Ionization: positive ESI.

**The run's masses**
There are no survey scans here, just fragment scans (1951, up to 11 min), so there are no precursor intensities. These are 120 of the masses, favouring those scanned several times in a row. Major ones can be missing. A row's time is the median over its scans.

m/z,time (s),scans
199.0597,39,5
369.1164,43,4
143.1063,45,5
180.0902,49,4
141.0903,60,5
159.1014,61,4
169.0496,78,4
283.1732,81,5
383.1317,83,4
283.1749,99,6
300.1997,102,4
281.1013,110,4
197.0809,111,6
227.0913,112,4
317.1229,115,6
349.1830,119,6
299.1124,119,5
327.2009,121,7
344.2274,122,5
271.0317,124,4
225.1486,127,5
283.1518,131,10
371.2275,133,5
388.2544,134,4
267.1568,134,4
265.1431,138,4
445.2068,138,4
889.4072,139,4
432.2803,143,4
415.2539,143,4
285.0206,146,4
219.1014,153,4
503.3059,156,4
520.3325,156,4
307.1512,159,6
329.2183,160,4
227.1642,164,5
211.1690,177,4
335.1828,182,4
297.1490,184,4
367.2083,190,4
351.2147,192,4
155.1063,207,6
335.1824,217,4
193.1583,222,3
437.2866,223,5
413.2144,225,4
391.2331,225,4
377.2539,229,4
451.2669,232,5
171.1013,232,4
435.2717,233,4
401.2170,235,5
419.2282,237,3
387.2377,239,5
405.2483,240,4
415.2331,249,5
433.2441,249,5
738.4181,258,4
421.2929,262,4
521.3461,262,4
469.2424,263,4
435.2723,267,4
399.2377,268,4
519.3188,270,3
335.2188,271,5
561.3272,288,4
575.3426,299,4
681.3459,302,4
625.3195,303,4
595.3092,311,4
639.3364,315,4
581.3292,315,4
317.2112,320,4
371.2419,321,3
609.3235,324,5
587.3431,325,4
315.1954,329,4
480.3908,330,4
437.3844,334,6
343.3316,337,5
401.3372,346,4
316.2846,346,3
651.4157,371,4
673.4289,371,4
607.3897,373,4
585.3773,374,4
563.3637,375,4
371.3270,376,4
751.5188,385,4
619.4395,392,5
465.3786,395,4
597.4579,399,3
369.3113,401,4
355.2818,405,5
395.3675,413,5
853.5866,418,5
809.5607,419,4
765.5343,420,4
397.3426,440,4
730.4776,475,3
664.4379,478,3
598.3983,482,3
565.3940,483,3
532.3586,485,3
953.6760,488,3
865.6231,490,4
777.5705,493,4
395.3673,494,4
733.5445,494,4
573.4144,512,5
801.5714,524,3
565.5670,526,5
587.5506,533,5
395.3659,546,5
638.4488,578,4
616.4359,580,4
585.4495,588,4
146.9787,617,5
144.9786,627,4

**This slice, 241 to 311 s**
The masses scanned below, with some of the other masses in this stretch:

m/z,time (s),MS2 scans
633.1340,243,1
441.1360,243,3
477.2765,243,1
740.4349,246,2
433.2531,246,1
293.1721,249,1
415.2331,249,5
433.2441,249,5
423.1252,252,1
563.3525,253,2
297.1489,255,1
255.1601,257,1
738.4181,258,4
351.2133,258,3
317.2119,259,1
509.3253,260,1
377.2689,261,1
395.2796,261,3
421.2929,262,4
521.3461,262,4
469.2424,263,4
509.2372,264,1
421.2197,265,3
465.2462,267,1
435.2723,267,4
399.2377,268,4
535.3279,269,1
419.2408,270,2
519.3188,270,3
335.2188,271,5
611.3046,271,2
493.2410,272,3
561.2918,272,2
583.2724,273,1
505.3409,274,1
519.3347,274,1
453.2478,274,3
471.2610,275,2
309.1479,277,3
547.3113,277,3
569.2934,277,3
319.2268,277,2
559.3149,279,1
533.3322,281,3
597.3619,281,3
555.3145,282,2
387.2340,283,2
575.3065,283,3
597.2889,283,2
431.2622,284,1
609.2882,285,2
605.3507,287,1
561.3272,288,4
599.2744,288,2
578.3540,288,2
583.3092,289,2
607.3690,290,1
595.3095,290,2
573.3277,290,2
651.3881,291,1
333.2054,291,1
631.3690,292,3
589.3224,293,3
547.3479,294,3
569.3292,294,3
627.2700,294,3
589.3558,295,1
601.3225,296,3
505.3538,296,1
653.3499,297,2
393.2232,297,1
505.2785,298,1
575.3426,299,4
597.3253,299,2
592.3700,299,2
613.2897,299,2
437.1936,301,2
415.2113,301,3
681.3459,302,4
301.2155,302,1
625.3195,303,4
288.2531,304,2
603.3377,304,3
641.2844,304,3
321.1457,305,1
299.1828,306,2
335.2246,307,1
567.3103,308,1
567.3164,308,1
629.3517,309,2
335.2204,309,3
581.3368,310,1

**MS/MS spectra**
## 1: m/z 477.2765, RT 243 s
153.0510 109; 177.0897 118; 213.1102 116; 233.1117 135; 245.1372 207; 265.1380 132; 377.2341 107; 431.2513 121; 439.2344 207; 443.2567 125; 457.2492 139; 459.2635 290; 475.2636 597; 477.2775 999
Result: Losses from the precursor: H2O to 459.2635.

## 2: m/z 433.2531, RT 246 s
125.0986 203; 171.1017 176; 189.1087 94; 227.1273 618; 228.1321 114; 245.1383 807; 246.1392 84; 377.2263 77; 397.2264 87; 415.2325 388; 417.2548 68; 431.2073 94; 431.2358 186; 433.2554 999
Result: Low-mass fragments fit 171.1017 C9H15O3+.

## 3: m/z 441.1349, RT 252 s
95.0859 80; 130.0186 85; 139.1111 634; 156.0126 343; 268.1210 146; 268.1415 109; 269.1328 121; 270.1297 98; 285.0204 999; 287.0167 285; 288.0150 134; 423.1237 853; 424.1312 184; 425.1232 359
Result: Best ion formula, uncertain: C19H26ClN4O4S+.
Peaks: m/z 424.1312 C19H25ClN4O3S+•; m/z 423.1237 C19H24ClN4O3S+; m/z 285.0204 C10H10ClN4O2S+; m/z 270.1297 C17H20NS+; m/z 268.1210 C13H19ClN3O+; m/z 139.1111 C9H15O+; m/z 95.0859 C7H11+

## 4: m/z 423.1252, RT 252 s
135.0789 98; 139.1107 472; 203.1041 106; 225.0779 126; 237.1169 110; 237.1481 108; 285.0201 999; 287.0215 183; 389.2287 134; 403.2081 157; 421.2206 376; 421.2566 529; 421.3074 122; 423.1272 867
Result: Unknown.

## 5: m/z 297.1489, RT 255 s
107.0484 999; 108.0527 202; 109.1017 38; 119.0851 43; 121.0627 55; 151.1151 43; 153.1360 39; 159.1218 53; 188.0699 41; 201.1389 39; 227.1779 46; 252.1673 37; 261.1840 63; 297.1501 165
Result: C19H21O3+; most likely C19H20O3 as [M+H]+. No structure assigned.
Peaks: m/z 297.1501 precursor; m/z 119.0851 C9H11+; m/z 107.0484 C7H7O+
Candidates for C19H20O3 [M+H]+, with the chance of each: 0.32 Platyphyllenone, O=C(C=CCCc1ccc(O)cc1)CCc1ccc(O)cc1; 0.68 not listed

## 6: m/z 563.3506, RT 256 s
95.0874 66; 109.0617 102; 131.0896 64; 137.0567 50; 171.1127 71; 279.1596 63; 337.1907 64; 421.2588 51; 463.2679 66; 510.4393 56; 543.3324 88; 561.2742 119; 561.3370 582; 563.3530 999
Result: Low-mass fragments fit 171.1127 C8H15N2O2+.

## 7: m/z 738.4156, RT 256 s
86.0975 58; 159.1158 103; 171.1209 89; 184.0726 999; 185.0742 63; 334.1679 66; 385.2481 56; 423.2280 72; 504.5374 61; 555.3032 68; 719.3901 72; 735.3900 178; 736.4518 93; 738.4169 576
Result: Low-mass fragments fit 159.1158 C12H15+.

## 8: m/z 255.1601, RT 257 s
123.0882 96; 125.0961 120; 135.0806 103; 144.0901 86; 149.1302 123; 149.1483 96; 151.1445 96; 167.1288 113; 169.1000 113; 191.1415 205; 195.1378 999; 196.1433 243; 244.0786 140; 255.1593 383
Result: Best ion formula, uncertain: C14H23O4+. A better scan would help confirm this.
Peaks: m/z 255.1593 precursor; m/z 195.1378 C12H19O2+; m/z 169.1000 C13H13+; m/z 135.0806 C9H11O+; m/z 125.0961 C8H13O+

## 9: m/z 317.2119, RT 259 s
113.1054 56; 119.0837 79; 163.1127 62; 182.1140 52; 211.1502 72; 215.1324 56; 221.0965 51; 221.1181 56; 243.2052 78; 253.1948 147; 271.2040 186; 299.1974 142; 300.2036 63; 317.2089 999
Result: Best ion formula, uncertain: C20H29O3+.

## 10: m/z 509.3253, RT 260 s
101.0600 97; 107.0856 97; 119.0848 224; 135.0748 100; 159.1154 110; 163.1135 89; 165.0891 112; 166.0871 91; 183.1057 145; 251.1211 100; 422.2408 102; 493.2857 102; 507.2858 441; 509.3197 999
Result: Low-mass fragments fit 119.0848 C9H11+, 107.0856 C8H11+, 101.0600 C5H9O2+.

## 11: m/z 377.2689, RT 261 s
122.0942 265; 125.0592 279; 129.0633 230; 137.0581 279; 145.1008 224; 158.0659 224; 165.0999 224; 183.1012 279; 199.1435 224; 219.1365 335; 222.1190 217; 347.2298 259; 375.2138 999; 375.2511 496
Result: Best ion formula, uncertain: C23H37O4+.

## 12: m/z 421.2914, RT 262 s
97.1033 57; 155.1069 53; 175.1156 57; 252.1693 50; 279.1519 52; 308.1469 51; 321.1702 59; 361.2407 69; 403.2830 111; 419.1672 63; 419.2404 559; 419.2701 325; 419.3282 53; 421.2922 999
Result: Low-mass fragments fit 155.1069 C9H15O2+.

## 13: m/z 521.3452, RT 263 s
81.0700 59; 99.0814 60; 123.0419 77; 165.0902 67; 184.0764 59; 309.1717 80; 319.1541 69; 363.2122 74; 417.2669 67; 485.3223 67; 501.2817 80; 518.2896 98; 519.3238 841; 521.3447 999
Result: Best ion formula, uncertain: C30H49O7+. A better scan would help confirm this.

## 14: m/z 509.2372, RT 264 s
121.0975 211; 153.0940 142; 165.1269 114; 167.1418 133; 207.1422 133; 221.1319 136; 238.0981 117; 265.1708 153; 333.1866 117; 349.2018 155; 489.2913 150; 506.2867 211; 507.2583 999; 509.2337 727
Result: Low-mass fragments fit 165.1269 C11H17O+.

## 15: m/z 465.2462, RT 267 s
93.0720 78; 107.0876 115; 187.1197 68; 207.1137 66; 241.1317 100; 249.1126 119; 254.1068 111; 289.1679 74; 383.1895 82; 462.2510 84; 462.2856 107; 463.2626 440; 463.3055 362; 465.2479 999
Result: Not annotated.

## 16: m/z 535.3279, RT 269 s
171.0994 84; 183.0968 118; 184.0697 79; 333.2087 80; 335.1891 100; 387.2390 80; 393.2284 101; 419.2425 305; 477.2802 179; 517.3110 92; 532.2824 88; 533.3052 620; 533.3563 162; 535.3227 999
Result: No annotation.

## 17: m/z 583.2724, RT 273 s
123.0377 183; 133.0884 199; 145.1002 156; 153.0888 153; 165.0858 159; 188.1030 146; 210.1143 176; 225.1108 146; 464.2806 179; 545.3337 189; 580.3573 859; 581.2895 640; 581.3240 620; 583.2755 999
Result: Low-mass fragments fit 145.1002 C11H13+.

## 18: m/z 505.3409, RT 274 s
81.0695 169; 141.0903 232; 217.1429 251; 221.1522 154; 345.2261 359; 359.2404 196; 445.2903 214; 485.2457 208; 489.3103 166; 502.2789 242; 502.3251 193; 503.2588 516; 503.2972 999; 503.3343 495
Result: Low-mass fragments fit 81.0695 C6H9+.

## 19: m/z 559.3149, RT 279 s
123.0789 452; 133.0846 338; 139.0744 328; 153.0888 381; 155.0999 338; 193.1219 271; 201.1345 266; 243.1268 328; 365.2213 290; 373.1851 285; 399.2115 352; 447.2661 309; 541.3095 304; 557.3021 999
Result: No annotation.

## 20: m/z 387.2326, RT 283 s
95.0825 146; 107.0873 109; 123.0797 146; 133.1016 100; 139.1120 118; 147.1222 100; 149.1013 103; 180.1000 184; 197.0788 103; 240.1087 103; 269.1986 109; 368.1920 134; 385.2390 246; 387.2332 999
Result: Low-mass fragments fit 139.1120 C9H15O+, 133.1016 C10H13+.

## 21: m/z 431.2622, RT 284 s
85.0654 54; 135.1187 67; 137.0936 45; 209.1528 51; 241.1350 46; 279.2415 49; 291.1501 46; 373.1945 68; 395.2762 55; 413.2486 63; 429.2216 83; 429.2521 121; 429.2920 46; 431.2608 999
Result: Best ion formula, uncertain: C20H40NaO8+. Another ion of the same compound would help confirm this.

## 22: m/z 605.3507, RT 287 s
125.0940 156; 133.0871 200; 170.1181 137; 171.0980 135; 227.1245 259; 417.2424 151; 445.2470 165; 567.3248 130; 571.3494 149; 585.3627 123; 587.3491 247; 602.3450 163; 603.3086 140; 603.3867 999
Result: Best ion formula, uncertain: C30H53O12+. A better scan would help confirm this. Much of the strong signal is not assigned to this ion.

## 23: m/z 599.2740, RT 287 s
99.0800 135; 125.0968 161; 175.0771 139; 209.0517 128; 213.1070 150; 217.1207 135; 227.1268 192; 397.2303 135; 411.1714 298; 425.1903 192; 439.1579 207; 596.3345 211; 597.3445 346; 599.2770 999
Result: Low-mass fragments fit 99.0800 C6H11O+.

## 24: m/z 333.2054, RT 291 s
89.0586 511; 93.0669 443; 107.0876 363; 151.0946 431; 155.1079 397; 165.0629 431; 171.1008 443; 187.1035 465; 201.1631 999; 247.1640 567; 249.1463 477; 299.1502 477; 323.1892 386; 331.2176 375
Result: Losses from the precursor: C5H8O4 to 201.1631.

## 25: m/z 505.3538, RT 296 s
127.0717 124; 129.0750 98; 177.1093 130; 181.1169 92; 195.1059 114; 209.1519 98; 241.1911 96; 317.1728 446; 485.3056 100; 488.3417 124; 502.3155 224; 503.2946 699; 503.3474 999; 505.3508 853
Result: Best ion formula, uncertain: C30H49O6+. A better scan would help confirm this.

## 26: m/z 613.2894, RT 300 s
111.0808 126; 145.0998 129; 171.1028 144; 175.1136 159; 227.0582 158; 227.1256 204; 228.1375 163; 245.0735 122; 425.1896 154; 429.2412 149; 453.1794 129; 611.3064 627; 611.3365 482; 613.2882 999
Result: Low-mass fragments fit 111.0808 C7H11O+.

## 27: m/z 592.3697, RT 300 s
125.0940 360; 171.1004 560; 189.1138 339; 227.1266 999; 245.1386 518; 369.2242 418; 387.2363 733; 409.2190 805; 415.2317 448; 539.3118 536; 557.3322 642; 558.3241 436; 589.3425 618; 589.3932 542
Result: Ion formula C29H54NO11+; adduct and structure open. A better scan would help confirm this.

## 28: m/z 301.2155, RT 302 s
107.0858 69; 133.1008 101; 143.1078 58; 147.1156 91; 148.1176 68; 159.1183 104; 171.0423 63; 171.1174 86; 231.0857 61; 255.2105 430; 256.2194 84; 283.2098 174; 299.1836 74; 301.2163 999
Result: Ion formula C20H29O2+; adduct and structure open.

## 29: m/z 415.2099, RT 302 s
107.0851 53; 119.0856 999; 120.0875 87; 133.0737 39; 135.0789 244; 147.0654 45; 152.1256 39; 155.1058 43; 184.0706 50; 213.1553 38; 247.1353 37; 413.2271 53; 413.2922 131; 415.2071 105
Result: Ion formula C24H31O6+; adduct and structure open. A better scan would help confirm this.
Peaks: m/z 415.2071 precursor; m/z 155.1058 C9H15O2+; m/z 147.0654 C6H11O4+; m/z 119.0856 C9H11+; m/z 107.0851 C8H11+

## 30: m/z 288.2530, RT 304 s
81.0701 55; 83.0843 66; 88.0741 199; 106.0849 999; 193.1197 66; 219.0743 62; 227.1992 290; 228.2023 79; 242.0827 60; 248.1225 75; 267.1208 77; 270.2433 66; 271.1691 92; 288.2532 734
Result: Ion formula C16H34NO3+; adduct and structure open.

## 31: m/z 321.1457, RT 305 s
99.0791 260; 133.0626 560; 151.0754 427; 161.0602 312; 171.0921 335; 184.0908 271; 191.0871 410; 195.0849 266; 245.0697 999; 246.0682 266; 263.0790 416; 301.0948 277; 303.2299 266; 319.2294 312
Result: Low-mass fragments fit 151.0754 C9H11O2+.

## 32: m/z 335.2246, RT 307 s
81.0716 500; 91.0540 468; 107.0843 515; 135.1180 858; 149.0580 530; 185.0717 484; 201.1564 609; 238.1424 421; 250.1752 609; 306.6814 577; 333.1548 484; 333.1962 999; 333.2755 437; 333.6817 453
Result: Low-mass fragments fit 91.0540 C7H7+. Commonly read as 91.0540 (benzyl or tropylium), though other structures fit.

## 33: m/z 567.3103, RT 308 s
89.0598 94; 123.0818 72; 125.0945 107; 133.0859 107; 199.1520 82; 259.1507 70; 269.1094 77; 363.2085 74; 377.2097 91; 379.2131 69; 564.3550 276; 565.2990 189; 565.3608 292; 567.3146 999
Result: Low-mass fragments fit 133.0859 C6H13O3+, 89.0598 C4H9O2+. Commonly read as 133.0859 (polyethylene glycol unit), 89.0598 (polyethylene glycol unit), though other structures fit.

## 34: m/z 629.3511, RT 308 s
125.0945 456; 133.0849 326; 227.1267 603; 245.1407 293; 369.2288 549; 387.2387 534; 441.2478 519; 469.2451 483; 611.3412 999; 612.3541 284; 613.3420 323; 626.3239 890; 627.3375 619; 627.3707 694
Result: Losses from the precursor: H2O to 611.3412.

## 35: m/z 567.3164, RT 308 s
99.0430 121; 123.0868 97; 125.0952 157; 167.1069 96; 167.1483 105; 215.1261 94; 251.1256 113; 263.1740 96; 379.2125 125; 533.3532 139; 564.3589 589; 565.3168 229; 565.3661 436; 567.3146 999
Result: Best ion formula, uncertain: C28H48NaO10+. A better scan would help confirm this.

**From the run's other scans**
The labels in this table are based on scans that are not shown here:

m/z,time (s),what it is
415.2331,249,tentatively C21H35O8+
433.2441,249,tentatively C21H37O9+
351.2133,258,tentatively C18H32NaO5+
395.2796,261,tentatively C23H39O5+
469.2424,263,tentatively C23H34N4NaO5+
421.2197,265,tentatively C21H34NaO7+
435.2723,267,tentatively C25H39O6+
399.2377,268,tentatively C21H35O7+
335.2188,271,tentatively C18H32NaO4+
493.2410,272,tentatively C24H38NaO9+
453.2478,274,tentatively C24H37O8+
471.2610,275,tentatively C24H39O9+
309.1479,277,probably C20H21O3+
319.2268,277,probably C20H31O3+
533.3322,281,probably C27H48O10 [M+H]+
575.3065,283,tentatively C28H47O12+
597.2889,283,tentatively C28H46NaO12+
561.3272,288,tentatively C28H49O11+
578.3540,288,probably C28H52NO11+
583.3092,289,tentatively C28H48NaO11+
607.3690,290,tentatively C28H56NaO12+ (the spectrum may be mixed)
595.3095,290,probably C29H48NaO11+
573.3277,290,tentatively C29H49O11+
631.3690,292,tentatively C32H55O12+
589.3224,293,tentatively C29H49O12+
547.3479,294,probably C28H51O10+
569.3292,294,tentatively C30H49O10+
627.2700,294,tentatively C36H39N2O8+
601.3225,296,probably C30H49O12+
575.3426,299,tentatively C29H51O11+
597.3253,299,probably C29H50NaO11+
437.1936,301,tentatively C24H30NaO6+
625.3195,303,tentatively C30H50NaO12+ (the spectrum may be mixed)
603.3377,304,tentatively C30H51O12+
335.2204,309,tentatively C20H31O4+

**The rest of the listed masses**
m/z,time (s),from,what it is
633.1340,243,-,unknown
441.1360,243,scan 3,tentatively C19H26ClN4O4S+
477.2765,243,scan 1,unknown
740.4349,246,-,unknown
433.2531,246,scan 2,unknown
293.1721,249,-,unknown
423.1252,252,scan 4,unknown
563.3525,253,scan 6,unknown
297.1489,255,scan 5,probably C19H20O3 [M+H]+
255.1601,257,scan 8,tentatively C14H23O4+
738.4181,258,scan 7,unknown
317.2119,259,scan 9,tentatively C20H29O3+
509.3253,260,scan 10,unknown
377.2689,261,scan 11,tentatively C23H37O4+
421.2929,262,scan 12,unknown
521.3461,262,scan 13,tentatively C30H49O7+
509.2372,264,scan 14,unknown
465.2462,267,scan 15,unknown
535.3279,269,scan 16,unknown
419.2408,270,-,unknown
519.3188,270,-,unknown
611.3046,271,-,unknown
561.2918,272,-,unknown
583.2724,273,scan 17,unknown
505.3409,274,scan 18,unknown
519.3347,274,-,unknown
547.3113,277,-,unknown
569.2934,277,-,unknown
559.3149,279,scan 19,unknown
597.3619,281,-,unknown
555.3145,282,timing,probably [M+Na]+ of the molecule that gives 533.3322 (C27H48O10)
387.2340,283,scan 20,unknown
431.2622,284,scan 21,tentatively C20H40NaO8+
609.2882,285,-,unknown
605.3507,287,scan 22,tentatively C30H53O12+ (the spectrum may be mixed)
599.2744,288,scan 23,unknown
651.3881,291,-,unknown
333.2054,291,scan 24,unknown
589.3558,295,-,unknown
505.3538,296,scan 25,tentatively C30H49O6+
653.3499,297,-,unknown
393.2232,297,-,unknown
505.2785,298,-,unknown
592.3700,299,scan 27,probably C29H54NO11+
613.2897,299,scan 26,unknown
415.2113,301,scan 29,probably C24H31O6+
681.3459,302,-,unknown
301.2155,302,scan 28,probably C20H29O2+
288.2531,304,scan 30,probably C16H34NO3+
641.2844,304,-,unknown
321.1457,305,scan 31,unknown
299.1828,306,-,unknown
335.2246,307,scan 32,unknown
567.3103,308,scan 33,unknown
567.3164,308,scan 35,tentatively C28H48NaO10+
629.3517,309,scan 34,unknown
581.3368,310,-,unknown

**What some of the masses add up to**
- At 281 s, 2 masses probably come from one molecule, C27H48O10: 533.3322 [M+H]+ and 555.3145 [M+Na]+.